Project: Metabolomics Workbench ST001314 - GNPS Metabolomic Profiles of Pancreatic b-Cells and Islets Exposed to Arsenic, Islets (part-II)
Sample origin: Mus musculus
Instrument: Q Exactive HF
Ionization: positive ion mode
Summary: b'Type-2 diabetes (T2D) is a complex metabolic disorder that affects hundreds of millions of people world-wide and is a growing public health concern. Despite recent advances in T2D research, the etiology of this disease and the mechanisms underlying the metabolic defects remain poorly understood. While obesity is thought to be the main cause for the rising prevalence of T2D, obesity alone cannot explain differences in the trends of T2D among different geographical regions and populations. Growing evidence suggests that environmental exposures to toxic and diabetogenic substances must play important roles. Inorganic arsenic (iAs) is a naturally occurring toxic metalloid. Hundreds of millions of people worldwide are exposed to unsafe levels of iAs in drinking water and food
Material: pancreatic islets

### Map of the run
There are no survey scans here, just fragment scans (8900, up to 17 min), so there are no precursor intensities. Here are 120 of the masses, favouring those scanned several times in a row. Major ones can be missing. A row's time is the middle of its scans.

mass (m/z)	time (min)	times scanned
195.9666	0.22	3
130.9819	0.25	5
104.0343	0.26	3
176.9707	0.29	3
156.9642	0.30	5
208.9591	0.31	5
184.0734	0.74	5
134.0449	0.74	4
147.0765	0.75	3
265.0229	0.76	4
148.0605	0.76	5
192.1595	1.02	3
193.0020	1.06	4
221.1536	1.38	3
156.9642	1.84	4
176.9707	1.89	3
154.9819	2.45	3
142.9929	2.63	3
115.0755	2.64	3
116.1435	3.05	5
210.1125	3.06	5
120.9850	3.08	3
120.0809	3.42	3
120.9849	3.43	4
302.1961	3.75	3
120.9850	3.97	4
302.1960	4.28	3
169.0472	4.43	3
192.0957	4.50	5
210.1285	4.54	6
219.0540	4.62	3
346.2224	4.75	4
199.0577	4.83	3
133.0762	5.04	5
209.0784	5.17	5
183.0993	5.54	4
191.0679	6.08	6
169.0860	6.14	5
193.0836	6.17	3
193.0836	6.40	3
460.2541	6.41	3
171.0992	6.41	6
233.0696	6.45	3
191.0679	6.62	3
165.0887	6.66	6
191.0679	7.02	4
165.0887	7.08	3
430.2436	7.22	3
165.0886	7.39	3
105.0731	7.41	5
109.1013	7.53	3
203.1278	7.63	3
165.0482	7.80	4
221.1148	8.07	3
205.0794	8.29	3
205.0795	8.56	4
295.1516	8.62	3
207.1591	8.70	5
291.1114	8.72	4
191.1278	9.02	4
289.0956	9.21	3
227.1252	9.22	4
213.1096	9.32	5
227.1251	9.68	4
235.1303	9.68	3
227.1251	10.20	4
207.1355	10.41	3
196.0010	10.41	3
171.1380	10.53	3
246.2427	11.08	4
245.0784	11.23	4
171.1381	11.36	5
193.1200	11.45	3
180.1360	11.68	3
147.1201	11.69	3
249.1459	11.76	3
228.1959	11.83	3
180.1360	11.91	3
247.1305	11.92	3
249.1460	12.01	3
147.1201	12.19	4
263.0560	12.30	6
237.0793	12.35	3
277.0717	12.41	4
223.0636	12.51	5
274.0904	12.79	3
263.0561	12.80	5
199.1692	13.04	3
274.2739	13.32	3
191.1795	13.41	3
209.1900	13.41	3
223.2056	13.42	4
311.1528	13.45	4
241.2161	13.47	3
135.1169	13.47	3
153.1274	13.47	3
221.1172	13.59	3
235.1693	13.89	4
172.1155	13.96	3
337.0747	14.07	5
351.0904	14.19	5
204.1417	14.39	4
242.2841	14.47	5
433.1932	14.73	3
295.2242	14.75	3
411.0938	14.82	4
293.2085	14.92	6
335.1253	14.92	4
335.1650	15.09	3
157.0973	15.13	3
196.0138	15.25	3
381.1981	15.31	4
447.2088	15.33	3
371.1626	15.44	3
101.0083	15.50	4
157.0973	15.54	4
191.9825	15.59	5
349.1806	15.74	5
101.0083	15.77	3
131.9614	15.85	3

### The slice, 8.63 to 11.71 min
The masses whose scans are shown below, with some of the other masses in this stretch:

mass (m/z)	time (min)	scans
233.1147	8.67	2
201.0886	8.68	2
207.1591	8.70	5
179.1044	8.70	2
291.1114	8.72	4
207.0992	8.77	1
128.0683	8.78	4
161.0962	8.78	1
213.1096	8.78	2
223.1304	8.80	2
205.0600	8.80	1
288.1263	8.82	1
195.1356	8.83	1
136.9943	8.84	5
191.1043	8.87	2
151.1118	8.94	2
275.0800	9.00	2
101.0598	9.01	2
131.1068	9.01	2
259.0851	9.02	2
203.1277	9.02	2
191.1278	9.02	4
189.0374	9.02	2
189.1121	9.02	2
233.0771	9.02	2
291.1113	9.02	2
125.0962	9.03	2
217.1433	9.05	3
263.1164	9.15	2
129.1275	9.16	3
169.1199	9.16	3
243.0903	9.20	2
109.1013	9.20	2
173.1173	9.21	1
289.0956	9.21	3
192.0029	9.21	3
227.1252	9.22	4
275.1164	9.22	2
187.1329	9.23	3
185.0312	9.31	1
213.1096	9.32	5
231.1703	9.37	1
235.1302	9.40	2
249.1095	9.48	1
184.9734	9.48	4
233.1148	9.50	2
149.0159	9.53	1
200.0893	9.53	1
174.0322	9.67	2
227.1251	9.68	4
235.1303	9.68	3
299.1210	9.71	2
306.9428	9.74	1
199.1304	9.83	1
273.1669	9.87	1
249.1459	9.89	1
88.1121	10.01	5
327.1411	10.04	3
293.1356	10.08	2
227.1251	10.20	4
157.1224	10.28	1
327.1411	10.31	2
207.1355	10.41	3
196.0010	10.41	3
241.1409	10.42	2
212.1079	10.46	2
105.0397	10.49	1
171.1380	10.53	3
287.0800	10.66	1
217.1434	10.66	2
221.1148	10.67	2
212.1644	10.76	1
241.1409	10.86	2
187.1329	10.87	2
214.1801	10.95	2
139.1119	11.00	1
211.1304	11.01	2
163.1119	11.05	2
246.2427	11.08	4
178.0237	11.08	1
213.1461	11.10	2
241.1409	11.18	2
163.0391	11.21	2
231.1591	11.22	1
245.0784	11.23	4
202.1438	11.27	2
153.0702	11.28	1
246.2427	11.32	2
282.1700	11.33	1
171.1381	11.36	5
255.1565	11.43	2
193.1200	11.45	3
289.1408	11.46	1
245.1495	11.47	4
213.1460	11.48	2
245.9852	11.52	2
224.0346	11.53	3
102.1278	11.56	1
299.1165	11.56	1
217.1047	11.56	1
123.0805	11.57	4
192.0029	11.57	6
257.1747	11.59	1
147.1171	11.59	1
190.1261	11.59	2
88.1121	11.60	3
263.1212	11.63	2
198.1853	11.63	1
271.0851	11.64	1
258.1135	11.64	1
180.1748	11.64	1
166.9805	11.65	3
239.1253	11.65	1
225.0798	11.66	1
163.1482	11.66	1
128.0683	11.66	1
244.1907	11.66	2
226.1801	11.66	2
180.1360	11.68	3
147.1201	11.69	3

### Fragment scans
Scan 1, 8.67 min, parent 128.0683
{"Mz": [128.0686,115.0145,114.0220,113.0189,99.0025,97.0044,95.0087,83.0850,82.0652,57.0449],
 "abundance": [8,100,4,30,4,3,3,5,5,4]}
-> The ion is C4H11NNaO2+. Another ion of the same compound would help confirm this. Some main peaks are unassigned, so the spectrum may be mixed.

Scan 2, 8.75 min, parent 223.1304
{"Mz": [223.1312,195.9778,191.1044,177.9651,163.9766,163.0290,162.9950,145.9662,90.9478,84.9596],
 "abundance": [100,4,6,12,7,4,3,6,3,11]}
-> Tentative composition C11H20NaO3+. This scan alone may not settle the call.

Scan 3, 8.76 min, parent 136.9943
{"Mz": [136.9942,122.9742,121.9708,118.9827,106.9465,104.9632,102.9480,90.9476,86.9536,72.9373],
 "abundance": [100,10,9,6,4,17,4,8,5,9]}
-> Likely inorganic or metal-containing ion.

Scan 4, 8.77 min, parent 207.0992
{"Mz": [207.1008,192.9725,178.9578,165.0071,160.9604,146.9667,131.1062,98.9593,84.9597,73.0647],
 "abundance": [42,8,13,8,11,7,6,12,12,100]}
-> Tentative composition C10H16NaO3+. May be an in-source fragment.
Peak assignments: 73.0647 = C4H9O+; 131.1062 = C7H15O2+; 207.1008 = precursor

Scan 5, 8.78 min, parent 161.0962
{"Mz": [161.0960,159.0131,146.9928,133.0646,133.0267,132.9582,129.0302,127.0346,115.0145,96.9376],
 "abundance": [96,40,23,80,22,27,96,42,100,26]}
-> Tentative composition C11H13O+. Another ion of the same compound would help confirm this. Some main peaks are unassigned, so the spectrum may be mixed.

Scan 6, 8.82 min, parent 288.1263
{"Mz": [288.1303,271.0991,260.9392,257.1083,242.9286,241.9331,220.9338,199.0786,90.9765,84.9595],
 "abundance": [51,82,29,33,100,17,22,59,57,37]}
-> Precursor loses NH3 to 271.0991. Formula: undetermined. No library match.

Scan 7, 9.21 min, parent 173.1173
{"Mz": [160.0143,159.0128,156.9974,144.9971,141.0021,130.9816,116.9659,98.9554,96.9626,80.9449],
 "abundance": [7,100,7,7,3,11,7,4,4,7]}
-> Tentative composition C9H17O3+. May be an in-source fragment. Some main peaks are unassigned, so the spectrum may be mixed.

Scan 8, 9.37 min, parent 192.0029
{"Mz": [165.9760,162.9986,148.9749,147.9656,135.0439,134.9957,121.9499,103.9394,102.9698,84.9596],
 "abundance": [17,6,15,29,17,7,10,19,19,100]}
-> Likely inorganic or metal-containing ion.

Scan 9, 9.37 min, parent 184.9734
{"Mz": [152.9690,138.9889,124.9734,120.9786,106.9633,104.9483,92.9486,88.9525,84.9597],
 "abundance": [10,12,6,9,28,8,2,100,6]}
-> Likely inorganic or metal-containing ion.

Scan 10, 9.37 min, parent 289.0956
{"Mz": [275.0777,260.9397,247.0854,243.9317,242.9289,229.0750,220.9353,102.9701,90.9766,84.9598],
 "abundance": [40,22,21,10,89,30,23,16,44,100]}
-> Precursor loses C2H2O to 247.0854, C2H4O2 to 229.0750. Formula: undetermined. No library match.

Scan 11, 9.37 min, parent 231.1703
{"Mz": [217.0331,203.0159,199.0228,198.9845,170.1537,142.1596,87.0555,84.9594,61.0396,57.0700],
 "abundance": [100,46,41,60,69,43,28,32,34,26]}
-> Formula: undetermined. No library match.

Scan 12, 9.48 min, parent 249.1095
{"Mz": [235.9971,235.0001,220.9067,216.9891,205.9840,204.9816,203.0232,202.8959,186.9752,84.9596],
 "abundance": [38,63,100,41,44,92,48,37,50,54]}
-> Formula: undetermined. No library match.

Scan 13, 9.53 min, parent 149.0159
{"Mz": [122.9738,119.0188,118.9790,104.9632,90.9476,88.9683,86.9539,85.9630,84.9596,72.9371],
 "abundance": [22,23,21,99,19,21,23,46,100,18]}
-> Likely inorganic or metal-containing ion.

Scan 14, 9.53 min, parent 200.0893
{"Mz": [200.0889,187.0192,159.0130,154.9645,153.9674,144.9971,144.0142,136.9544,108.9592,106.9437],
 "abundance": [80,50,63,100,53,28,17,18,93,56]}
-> Likely inorganic or metal-containing ion.

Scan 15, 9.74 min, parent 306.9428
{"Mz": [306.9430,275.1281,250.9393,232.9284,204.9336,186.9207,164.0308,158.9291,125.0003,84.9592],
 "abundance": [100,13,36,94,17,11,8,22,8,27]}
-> Likely inorganic or metal-containing ion.

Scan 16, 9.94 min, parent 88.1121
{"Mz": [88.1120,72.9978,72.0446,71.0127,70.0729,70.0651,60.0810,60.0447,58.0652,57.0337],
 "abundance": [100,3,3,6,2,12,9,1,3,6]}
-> Ion C5H14N+, likely [M+H]+ of C5H13N; structure open.

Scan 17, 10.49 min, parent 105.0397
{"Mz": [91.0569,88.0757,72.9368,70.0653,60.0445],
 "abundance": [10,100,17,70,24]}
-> Formula: undetermined. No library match.

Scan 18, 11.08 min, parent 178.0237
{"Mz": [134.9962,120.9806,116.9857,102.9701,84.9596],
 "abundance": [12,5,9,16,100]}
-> Likely inorganic or metal-containing ion.

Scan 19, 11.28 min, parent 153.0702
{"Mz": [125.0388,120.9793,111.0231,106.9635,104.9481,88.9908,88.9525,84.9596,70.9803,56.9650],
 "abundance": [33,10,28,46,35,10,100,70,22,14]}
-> Precursor loses C2H4 to 125.0388, C3H6 to 111.0231. Formula: undetermined. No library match.

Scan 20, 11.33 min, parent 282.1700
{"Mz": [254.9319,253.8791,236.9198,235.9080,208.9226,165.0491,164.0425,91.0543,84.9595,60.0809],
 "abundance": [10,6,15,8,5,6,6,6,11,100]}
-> Ranked ion formulas (unconfirmed): C15H24NO4+ 0.34. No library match.

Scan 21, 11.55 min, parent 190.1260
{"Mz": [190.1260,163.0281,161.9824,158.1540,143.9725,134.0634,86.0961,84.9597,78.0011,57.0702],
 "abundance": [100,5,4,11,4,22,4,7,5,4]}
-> Tentative composition C9H20NOS+.
Peak assignments: 57.0702 = C4H9+; 78.0011 = CH4NOS+; 86.0961 = C5H12N+; 134.0634 = C5H12NOS+; 158.1540 = C9H20NO+; 190.1260 = precursor

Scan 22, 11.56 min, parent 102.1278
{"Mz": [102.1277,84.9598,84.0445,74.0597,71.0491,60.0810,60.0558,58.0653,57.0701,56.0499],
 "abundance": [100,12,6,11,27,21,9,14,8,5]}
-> The ion is C6H16N+.

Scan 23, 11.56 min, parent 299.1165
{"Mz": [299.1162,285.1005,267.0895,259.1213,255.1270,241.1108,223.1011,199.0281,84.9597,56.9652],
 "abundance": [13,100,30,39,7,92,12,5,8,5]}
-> Likely metal adduct ion.

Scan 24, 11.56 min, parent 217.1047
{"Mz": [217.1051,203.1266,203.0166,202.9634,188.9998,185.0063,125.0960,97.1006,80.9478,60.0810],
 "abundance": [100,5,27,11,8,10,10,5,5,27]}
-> Formula: undetermined. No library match.

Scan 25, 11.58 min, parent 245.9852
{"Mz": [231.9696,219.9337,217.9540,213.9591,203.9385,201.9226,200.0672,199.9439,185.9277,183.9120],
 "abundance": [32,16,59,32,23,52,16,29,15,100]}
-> Likely inorganic or metal-containing ion.

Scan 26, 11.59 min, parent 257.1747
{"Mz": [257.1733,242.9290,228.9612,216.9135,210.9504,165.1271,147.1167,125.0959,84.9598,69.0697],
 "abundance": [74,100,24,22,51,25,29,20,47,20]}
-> Formula: undetermined. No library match.

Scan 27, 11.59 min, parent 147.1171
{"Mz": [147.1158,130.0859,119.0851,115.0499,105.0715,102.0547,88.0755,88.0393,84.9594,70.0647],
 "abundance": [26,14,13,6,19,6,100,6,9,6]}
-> Tentative composition C11H15+. May be an in-source fragment. Some main peaks are unassigned, so the spectrum may be mixed.

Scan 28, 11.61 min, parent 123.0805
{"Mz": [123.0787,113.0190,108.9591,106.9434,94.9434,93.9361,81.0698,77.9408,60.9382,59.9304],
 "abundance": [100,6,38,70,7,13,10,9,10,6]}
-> Precursor loses C2H2O to 81.0698. Formula: undetermined. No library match.

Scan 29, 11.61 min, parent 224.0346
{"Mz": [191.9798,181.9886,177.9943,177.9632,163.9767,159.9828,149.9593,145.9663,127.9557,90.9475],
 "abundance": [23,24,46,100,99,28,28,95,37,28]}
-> Likely inorganic or metal-containing ion.

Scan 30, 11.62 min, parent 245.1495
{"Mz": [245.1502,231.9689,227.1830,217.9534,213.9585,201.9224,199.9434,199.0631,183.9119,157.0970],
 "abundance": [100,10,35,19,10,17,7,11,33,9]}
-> Formula: undetermined. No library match.

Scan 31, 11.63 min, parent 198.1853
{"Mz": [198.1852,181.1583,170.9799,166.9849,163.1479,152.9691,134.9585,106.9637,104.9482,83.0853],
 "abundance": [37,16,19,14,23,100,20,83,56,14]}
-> Likely inorganic or metal-containing ion. This scan alone may not settle the call.

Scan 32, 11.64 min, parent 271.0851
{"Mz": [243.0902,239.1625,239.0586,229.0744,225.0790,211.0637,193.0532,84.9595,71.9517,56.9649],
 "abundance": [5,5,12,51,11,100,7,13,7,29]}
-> Reads as calcium adduct ion (CaC11H19O5+).

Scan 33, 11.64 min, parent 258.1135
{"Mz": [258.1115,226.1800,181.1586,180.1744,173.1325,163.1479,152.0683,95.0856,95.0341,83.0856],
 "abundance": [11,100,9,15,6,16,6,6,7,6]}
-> Tentative composition C10H21NNaO3S+. Another ion of the same compound would help confirm this. Some main peaks are unassigned, so the spectrum may be mixed.

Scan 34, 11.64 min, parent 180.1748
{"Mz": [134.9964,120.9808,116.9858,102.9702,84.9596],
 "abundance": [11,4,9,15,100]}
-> Tentative composition C12H22N+. May be an in-source fragment. Some main peaks are unassigned, so the spectrum may be mixed.

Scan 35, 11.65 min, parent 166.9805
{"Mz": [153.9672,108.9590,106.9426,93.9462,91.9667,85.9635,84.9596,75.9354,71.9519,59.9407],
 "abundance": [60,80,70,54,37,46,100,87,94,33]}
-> Likely inorganic or metal-containing ion.

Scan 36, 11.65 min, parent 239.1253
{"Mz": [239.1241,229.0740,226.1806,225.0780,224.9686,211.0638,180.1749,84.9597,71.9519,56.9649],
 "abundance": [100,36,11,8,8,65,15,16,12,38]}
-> The ion is C11H20NaO4+. Another ion of the same compound would help confirm this. Some main peaks are unassigned, so the spectrum may be mixed.

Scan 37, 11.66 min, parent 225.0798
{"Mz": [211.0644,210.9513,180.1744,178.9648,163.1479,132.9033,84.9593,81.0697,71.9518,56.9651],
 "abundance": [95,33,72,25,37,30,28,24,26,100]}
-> Formula: undetermined. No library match.

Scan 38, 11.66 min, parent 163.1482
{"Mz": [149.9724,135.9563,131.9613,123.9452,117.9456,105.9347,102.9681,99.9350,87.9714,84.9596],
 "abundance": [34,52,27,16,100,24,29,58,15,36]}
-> Likely inorganic or metal-containing ion.

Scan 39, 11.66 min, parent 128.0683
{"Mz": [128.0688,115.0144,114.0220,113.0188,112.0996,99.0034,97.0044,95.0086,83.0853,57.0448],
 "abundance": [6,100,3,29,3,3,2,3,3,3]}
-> The ion is C4H11NNaO2+. Another ion of the same compound would help confirm this. Some main peaks are unassigned, so the spectrum may be mixed.

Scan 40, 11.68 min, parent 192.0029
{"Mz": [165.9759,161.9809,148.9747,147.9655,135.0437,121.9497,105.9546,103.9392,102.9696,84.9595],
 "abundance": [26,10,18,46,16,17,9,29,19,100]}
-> Likely inorganic or metal-containing ion.

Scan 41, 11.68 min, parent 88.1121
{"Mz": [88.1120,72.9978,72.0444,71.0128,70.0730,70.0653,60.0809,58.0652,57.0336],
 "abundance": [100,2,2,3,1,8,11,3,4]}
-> Ion C5H14N+, likely [M+H]+ of C5H13N; structure open.

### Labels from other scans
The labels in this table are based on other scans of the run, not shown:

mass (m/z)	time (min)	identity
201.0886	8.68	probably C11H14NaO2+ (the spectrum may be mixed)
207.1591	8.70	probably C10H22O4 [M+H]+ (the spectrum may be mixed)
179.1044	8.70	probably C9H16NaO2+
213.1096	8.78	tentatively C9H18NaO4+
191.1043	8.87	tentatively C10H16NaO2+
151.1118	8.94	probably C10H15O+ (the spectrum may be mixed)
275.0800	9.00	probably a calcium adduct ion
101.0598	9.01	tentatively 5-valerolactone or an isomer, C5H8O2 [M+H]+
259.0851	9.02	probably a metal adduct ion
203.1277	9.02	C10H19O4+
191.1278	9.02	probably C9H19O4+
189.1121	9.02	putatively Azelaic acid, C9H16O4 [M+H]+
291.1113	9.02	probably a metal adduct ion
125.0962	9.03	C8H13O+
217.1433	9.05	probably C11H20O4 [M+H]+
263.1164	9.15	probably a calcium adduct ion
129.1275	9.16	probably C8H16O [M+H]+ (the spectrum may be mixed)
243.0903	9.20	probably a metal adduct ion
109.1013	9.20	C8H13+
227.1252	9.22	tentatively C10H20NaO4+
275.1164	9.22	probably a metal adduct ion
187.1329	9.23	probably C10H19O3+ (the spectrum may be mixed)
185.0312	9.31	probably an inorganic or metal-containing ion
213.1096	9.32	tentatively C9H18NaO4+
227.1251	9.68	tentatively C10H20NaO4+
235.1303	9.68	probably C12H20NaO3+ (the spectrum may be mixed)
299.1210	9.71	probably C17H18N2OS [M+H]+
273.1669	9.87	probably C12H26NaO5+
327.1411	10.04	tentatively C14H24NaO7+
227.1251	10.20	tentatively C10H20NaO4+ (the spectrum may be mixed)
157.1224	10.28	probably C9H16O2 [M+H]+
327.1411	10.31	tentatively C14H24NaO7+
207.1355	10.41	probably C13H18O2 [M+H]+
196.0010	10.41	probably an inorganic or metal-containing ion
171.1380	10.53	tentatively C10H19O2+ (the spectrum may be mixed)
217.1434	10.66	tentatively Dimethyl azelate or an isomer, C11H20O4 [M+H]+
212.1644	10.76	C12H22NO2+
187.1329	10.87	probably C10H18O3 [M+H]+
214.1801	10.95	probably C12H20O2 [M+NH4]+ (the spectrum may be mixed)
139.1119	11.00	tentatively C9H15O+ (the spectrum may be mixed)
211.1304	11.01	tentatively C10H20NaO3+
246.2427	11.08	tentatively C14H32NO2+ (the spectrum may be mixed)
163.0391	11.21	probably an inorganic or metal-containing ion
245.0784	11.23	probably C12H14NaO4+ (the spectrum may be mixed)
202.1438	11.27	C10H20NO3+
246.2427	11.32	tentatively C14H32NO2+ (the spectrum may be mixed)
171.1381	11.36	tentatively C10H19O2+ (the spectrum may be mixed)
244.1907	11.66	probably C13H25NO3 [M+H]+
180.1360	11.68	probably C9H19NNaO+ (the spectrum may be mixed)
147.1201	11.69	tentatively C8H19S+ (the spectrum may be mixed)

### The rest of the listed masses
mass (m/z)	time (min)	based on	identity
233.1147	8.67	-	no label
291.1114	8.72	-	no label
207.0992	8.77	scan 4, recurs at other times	tentatively C10H16NaO3+ (perhaps background, or a peak's tail)
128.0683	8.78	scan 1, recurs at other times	probably C4H11NNaO2+ (the spectrum may be mixed) (perhaps background, or a peak's tail)
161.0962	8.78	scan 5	tentatively C11H13O+ (the spectrum may be mixed)
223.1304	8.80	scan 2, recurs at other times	tentatively C11H20NaO3+ (perhaps background, or a peak's tail)
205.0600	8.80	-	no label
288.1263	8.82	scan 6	no label
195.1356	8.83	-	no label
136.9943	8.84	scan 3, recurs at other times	probably an inorganic or metal-containing ion (perhaps background, or a peak's tail)
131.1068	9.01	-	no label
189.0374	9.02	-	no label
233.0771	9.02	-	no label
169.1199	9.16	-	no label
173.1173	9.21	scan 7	tentatively C9H17O3+ (the spectrum may be mixed)
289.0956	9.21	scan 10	no label
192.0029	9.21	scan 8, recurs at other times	probably an inorganic or metal-containing ion (perhaps background, or a peak's tail)
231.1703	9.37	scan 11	no label
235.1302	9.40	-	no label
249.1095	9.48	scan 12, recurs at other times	no label (perhaps background, or a peak's tail)
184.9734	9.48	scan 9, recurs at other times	probably an inorganic or metal-containing ion (perhaps background, or a peak's tail)
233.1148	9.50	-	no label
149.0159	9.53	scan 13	probably an inorganic or metal-containing ion
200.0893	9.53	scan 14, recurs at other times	probably an inorganic or metal-containing ion (perhaps background, or a peak's tail)
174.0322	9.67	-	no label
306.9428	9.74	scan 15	probably an inorganic or metal-containing ion
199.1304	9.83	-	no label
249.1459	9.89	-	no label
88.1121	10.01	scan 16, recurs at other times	probably C5H13N [M+H]+ (perhaps background, or a peak's tail)
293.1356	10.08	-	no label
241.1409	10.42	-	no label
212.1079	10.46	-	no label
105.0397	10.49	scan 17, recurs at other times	no label (perhaps background, or a peak's tail)
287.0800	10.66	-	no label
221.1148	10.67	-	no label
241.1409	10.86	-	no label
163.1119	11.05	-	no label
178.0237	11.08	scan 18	probably an inorganic or metal-containing ion
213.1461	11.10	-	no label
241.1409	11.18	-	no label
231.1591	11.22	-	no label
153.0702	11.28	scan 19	no label
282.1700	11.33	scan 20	no label
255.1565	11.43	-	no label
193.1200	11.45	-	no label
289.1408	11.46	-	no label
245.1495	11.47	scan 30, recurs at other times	no label (perhaps background, or a peak's tail)
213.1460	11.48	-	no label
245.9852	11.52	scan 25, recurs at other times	probably an inorganic or metal-containing ion (perhaps background, or a peak's tail)
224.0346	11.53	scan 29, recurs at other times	probably an inorganic or metal-containing ion (perhaps background, or a peak's tail)
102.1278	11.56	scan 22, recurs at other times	probably C6H16N+ (perhaps background, or a peak's tail)
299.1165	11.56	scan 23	probably a metal adduct ion
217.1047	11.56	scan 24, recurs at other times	no label (perhaps background, or a peak's tail)
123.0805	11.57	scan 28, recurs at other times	no label (perhaps background, or a peak's tail)
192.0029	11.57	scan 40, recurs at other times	probably an inorganic or metal-containing ion (perhaps background, or a peak's tail)
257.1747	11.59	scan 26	no label
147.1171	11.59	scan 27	tentatively C11H15+ (the spectrum may be mixed)
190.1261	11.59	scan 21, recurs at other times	tentatively C9H20NOS+ (perhaps background, or a peak's tail)
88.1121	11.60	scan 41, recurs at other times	probably C5H13N [M+H]+ (perhaps background, or a peak's tail)
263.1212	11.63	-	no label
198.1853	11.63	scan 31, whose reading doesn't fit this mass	no label
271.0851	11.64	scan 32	probably a calcium adduct ion
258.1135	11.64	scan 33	tentatively C10H21NNaO3S+ (the spectrum may be mixed)
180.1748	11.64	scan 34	tentatively C12H22N+ (the spectrum may be mixed)
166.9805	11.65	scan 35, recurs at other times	probably an inorganic or metal-containing ion (perhaps background, or a peak's tail)
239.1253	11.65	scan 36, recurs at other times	probably C11H20NaO4+ (the spectrum may be mixed) (perhaps background, or a peak's tail)
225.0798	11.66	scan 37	no label
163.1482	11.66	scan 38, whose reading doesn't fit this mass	no label
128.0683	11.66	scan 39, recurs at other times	probably C4H11NNaO2+ (the spectrum may be mixed) (perhaps background, or a peak's tail)
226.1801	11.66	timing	probably [M+H-H2O]+ of the molecule that gives 244.1907 (C13H25NO3)

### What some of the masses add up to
- At 11.66 min, 2 masses probably come from one molecule, C13H25NO3: 244.1907 [M+H]+ and 226.1801 [M+H-H2O]+.